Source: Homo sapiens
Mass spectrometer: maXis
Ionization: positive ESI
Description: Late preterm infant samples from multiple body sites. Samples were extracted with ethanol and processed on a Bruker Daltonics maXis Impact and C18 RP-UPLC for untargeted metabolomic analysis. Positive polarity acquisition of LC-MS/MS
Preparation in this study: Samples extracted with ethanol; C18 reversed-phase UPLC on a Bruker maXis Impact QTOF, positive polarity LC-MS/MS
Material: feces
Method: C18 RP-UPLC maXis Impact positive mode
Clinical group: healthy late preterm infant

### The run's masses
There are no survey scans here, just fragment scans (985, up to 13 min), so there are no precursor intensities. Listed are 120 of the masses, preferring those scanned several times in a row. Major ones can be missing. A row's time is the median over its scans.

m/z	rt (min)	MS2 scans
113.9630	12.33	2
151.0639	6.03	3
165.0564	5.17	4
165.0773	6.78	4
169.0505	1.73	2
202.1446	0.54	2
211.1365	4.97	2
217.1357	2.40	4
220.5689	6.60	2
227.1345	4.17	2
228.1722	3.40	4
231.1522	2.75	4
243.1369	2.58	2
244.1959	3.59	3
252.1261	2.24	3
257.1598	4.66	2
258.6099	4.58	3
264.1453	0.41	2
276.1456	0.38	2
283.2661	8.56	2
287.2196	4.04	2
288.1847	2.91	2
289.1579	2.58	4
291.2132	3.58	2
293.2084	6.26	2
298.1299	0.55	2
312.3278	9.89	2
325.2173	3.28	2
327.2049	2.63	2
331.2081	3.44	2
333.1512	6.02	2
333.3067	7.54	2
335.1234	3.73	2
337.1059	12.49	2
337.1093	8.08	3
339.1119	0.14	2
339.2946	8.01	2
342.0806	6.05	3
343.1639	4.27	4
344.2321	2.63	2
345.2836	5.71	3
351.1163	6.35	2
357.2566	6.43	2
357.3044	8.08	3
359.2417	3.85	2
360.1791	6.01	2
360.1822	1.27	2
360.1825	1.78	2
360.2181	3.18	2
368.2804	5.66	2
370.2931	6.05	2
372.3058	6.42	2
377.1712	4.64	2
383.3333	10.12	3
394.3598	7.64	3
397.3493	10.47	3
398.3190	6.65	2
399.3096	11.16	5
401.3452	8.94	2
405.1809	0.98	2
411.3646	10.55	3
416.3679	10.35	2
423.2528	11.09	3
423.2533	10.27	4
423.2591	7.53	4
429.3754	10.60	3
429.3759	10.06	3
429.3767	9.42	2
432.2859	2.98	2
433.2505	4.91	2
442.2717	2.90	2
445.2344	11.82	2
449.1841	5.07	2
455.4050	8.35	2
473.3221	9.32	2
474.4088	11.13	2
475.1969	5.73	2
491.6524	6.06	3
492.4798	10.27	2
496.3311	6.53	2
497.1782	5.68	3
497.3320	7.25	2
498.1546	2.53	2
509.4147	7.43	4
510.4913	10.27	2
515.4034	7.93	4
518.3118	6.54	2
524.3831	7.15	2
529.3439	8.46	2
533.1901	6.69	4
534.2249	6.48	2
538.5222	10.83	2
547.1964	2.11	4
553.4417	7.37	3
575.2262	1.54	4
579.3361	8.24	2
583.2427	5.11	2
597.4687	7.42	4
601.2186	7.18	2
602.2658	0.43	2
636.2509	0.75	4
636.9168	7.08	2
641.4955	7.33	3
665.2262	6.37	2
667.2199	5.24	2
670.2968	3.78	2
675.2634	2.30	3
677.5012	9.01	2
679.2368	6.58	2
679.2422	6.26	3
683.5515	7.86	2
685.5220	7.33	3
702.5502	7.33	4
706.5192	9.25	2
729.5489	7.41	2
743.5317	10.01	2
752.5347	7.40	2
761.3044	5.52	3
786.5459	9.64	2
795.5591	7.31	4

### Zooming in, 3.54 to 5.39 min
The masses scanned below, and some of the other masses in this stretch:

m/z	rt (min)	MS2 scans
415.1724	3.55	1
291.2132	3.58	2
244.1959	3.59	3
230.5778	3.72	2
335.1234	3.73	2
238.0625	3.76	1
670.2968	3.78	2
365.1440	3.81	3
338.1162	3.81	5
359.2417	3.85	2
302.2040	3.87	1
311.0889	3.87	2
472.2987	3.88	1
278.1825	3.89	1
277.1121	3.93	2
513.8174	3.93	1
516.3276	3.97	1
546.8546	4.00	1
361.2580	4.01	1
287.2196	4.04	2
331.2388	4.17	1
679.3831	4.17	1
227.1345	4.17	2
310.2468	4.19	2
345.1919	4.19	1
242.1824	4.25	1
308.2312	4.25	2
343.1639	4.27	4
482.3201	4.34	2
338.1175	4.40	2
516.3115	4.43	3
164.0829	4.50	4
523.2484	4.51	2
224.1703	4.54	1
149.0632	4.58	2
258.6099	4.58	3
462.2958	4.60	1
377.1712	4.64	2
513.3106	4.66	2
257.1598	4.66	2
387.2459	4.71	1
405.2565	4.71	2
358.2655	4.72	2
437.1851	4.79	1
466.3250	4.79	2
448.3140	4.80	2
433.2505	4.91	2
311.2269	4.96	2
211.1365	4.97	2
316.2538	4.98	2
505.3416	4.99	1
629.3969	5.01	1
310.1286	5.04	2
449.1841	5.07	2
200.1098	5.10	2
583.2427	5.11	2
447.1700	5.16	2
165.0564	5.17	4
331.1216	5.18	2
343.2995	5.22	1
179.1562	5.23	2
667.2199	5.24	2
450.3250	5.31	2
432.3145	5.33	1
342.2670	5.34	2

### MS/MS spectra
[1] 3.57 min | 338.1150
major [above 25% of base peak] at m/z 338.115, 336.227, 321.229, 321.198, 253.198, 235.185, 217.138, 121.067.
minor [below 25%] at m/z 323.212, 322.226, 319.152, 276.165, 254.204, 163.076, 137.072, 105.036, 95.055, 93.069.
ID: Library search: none. Formula: undetermined.

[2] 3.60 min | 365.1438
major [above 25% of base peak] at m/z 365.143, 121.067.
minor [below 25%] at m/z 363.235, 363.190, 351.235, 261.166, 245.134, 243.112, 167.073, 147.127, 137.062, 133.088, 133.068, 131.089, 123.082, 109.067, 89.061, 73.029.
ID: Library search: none. Tentative formulas, best first: C19H25O5S+, score 0.17. Fragments with one fitting formula: 123.082 C8H11O+, 89.061 C4H9O2+, 73.029 C3H5O2+.

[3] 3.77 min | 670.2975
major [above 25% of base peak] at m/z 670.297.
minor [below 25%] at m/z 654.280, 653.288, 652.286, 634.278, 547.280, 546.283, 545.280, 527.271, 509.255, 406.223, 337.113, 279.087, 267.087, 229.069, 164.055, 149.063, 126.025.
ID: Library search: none. Tentative formulas, best first: C37H46ClFNO7+, score 0.45; C35H42F2N3O8+, score 0.45. Precursor loses H2O to 652.286, 2 H2O to 634.278.

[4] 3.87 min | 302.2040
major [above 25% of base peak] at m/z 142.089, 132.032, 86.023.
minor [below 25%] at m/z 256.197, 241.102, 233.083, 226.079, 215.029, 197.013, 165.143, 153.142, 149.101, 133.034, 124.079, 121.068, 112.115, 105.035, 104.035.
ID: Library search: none. Formula: undetermined. Precursor loses CH2O2 to 256.197. Fragments with one fitting formula: 86.023 C3H4NO2+.

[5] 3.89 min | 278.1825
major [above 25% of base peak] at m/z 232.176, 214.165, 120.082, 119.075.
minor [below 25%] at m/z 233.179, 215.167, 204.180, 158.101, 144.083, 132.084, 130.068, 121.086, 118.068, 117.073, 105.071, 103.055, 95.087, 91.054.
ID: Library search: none. Tentative formulas, best first: C13H28NO3S+, score 0.41. Precursor loses CH2O2 to 232.176, CH2O2 + H2O to 214.165.

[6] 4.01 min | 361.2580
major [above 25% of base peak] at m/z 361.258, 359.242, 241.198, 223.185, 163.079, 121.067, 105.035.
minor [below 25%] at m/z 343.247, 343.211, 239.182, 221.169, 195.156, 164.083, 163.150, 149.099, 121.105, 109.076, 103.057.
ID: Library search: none. Formula: undetermined. Precursor loses H2O to 343.247. Fragments with one fitting formula: 163.150 C12H19+.

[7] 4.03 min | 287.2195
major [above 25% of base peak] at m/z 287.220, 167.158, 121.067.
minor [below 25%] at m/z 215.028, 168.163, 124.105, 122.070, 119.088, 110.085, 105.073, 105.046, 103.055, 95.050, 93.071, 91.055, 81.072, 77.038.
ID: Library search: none. Formula: undetermined.

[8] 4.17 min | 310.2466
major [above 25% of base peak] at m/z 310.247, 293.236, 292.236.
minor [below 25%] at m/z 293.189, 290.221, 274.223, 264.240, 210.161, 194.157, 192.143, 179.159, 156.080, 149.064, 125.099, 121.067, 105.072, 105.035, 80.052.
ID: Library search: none. Formula: undetermined. Precursor loses H2O to 292.236, CH2O2 to 264.240.

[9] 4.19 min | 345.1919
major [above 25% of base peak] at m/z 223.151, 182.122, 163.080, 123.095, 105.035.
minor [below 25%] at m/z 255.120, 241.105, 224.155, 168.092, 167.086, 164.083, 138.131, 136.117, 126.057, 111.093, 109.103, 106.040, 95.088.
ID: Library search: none. Formula: undetermined. Fragments with one fitting formula: 126.057 C6H8NO2+, 111.093 C6H11N2+, 109.103 C8H13+.

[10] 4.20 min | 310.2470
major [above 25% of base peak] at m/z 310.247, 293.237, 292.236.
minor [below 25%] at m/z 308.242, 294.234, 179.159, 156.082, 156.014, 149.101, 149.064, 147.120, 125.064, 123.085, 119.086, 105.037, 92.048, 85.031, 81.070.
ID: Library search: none. Formula: undetermined. Precursor loses H2O to 292.236. Fragments with one fitting formula: 119.086 C9H11+, 81.070 C6H9+.

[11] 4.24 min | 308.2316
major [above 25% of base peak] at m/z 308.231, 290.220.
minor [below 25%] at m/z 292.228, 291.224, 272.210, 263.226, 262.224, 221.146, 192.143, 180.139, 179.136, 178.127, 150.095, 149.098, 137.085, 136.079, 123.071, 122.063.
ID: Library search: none. Formula: undetermined. Precursor loses H2O to 290.220, CH2O2 to 262.224.

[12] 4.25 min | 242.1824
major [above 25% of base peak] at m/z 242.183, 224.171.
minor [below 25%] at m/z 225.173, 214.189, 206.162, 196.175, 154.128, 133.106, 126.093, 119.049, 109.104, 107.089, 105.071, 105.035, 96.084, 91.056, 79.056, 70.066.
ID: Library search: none. Formula: undetermined. Precursor loses H2O to 224.171.

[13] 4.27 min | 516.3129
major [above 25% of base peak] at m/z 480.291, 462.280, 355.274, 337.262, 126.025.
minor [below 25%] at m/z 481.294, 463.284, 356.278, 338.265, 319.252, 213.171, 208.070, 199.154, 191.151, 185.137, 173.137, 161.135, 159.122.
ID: Ion formula probably C26H47NO7P+. A better scan would help confirm this.

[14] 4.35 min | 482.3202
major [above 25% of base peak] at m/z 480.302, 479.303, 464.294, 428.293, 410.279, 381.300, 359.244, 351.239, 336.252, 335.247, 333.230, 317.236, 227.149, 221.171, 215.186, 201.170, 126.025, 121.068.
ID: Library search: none. Formula: undetermined.

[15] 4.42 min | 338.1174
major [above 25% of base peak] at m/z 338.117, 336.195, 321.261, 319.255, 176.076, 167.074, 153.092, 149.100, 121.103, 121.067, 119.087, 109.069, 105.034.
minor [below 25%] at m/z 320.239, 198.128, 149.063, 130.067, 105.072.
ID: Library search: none. Formula: undetermined. Fragments with one fitting formula: 119.087 C9H11+.

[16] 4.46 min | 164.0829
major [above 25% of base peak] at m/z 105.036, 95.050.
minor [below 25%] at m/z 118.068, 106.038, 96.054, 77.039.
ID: Ion formula probably C8H10N3O+. Much of the strong signal is not assigned to this ion.

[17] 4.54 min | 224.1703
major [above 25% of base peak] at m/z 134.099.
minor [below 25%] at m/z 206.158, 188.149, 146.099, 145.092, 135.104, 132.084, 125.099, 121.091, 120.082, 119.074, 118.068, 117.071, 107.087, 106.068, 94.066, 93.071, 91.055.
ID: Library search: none. Formula: undetermined.

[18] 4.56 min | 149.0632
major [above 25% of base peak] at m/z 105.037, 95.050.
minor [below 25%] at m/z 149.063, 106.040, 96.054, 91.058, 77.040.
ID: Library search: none. Tentative formulas, best first: C6H13O2S+, score 0.61. Under C6H13O2S+: assigned product ions: 105.037 C4H9OS+, 95.050 C6H7O+, 77.040 C6H5+.

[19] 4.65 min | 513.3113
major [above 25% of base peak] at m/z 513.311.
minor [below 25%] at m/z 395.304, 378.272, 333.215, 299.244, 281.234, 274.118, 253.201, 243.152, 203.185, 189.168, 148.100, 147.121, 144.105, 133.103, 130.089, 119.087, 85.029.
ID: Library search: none. Formula: undetermined. Fragments with one fitting formula: 85.029 C4H5O2+.

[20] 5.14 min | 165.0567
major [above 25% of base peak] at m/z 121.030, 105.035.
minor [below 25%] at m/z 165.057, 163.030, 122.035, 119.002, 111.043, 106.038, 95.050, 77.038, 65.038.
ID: Composition C9H9O3+; not identified further.
Annotated peaks:
- 165.057 C9H9O3+ (precursor)
- 121.030 C7H5O2+ (loss of C2H4O)
- 111.043 C6H7O2+ (loss of C3H2O)
- 105.035 C7H5O+ (loss of C2H4O2)
- 95.050 C6H7O+ (loss of C3H2O2)
- 77.038 C6H5+ (loss of C3H4O3)

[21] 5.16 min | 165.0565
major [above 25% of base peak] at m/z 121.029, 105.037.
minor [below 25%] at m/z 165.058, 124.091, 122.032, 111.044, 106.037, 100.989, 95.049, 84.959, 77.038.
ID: Composition C9H9O3+; not identified further.
Annotated peaks:
- 121.029 C7H5O2+ (loss of C2H4O)
- 111.044 C6H7O2+ (loss of C3H2O)
- 95.049 C6H7O+ (loss of C3H2O2)
- 77.038 C6H5+ (loss of C3H4O3)

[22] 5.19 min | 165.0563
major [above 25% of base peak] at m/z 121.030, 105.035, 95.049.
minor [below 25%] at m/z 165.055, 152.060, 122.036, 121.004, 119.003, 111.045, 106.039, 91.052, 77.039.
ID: Composition C9H9O3+; not identified further.
Annotated peaks:
- 165.055 C9H9O3+ (precursor)
- 121.030 C7H5O2+ (loss of C2H4O)
- 111.045 C6H7O2+ (loss of C3H2O)
- 105.035 C7H5O+ (loss of C2H4O2)
- 95.049 C6H7O+ (loss of C3H2O2)
- 77.039 C6H5+ (loss of C3H4O3)

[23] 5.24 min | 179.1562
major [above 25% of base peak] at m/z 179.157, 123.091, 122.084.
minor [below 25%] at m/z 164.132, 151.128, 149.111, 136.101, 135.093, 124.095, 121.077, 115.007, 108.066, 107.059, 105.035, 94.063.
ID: C11H19N2+; most likely C11H18N2 as [M+H]+. No structure assigned. Likely class: Diazines.
Structure candidates for C11H18N2 [M+H]+, most likely first:
- 0.48 Cc1cnc(C)c(CCC(C)C)n1
- 0.12 3,5-dimethyl-2-(3-methylbutyl)pyrazine, Cc1cnc(CCC(C)C)c(C)n1
- 0.04 5-Isopentyl-2,3-dimethylpyrazine, Cc1ncc(CCC(C)C)nc1C
- 0.36 something else
Annotated peaks:
- 179.157 C11H19N2+ (precursor)
- 135.093 C8H11N2+ (loss of C3H8)
- 123.091 C7H11N2+ (loss of C4H8)
- 121.077 C7H9N2+ (loss of C4H10)

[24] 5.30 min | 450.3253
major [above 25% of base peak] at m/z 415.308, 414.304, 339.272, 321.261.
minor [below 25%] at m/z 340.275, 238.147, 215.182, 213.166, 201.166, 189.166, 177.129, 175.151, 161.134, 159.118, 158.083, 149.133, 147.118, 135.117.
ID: glycodeoxycholic acid, C26H43NO5, [M+H]+, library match (level 2). SMILES CC(CCC(=O)NCC(=O)O)C1CCC2C3CCC4CC(O)CCC4(C)C3CC(O)C12C Stereochemistry is not determined. Class: Steroids and steroid derivatives.
Annotated peaks:
- 414.304 C26H40NO3+ (loss of 2 H2O)
- 339.272 C24H35O+
- 321.261 C24H33+
- 215.182 C16H23+
- 213.166 C16H21+
- 201.166 C15H21+
- 189.166 C14H21+
- 177.129 C12H17O+
- 161.134 C12H17+
- 159.118 C12H15+
- 158.083 C7H12NO3+ (*C(C)CCC(=O)NCC(=O)O)
- 149.133 C11H17+
- 147.118 C11H15+
- 135.117 C10H15+

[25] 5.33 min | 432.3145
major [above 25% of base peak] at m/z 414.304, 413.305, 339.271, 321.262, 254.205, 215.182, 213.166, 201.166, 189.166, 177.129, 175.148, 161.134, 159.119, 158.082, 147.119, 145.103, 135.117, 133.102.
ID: Composition C26H42NO4+; not identified further. Likely class: Steroids and steroid derivatives. A better scan would help confirm this.
Annotated peaks:
- 414.304 C26H40NO3+ (loss of H2O)
- 339.271 C24H35O+ (loss of C2H7NO3)
- 321.262 C24H33+
- 215.182 C16H23+
- 213.166 C16H21+
- 201.166 C15H21+
- 189.166 C14H21+
- 177.129 C12H17O+
- 175.148 C13H19+
- 161.134 C12H17+
- 159.119 C12H15+
- 158.082 C7H12NO3+
- 147.119 C11H15+
- 145.103 C11H13+
- 135.117 C10H15+
- 133.102 C10H13+

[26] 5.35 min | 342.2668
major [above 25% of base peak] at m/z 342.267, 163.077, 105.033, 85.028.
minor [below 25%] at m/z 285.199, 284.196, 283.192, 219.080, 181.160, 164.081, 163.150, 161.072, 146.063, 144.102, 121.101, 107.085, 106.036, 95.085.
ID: Lipid: CAR 12:1 (C19H35NO4, [M+H]+).
Annotated peaks:
- 342.267 C19H36NO4+ (precursor)
- 283.192 C16H27O4+ (loss of C3H9N)
- 181.160 C12H21O+ (loss of C7H15NO3)
- 163.150 C12H19+ (loss of C7H17NO4)
- 163.077 C10H11O2+
- 144.102 C7H14NO2+ (loss of C12H22O2)
- 121.101 C9H13+
- 107.085 C8H11+
- 105.033 C7H5O+
- 95.085 C7H11+
- 85.028 C4H5O2+

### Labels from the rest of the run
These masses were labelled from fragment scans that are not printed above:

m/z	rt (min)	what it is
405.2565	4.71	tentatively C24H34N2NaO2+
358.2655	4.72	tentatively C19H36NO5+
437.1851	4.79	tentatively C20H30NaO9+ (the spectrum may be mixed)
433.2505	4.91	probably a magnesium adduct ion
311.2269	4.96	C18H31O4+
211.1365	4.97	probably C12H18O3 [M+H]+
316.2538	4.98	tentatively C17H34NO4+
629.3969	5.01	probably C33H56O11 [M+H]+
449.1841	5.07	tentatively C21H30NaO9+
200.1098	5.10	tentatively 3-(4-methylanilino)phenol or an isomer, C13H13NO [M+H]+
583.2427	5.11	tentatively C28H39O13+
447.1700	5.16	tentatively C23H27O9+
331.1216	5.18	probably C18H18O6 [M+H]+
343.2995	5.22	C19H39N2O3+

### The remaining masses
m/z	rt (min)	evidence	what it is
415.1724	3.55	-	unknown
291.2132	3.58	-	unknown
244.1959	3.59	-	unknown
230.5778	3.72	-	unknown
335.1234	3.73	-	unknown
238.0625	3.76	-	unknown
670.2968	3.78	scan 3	unknown
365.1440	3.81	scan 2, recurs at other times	unknown (perhaps background, or a peak's tail)
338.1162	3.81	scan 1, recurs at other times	unknown (perhaps background, or a peak's tail)
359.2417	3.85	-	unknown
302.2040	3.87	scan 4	unknown
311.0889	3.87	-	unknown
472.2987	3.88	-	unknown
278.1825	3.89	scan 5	unknown
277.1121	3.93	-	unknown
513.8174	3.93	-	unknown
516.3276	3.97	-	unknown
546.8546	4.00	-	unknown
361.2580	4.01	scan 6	unknown
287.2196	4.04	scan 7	unknown
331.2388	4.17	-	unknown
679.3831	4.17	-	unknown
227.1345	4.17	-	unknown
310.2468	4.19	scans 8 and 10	unknown
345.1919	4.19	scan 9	unknown
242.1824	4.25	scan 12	unknown
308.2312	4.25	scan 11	unknown
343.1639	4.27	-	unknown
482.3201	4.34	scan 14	unknown
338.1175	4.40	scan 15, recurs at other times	unknown (perhaps background, or a peak's tail)
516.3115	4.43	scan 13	tentatively C26H47NO7P+
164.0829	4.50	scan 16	tentatively C8H10N3O+ (the spectrum may be mixed)
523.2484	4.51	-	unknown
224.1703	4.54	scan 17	unknown
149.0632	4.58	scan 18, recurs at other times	unknown (perhaps background, or a peak's tail)
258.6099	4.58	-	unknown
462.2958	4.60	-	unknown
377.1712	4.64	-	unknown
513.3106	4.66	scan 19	unknown
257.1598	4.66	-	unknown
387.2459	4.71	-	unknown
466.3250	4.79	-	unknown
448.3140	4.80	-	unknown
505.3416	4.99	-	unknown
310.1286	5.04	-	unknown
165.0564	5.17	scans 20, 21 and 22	C9H9O3+
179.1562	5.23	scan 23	probably C11H18N2 [M+H]+
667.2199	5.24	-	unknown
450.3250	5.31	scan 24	putatively glycodeoxycholic acid, C26H43NO5 [M+H]+
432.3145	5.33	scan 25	probably C26H42NO4+
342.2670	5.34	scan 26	CAR 12:1, C19H35NO4 [M+H]+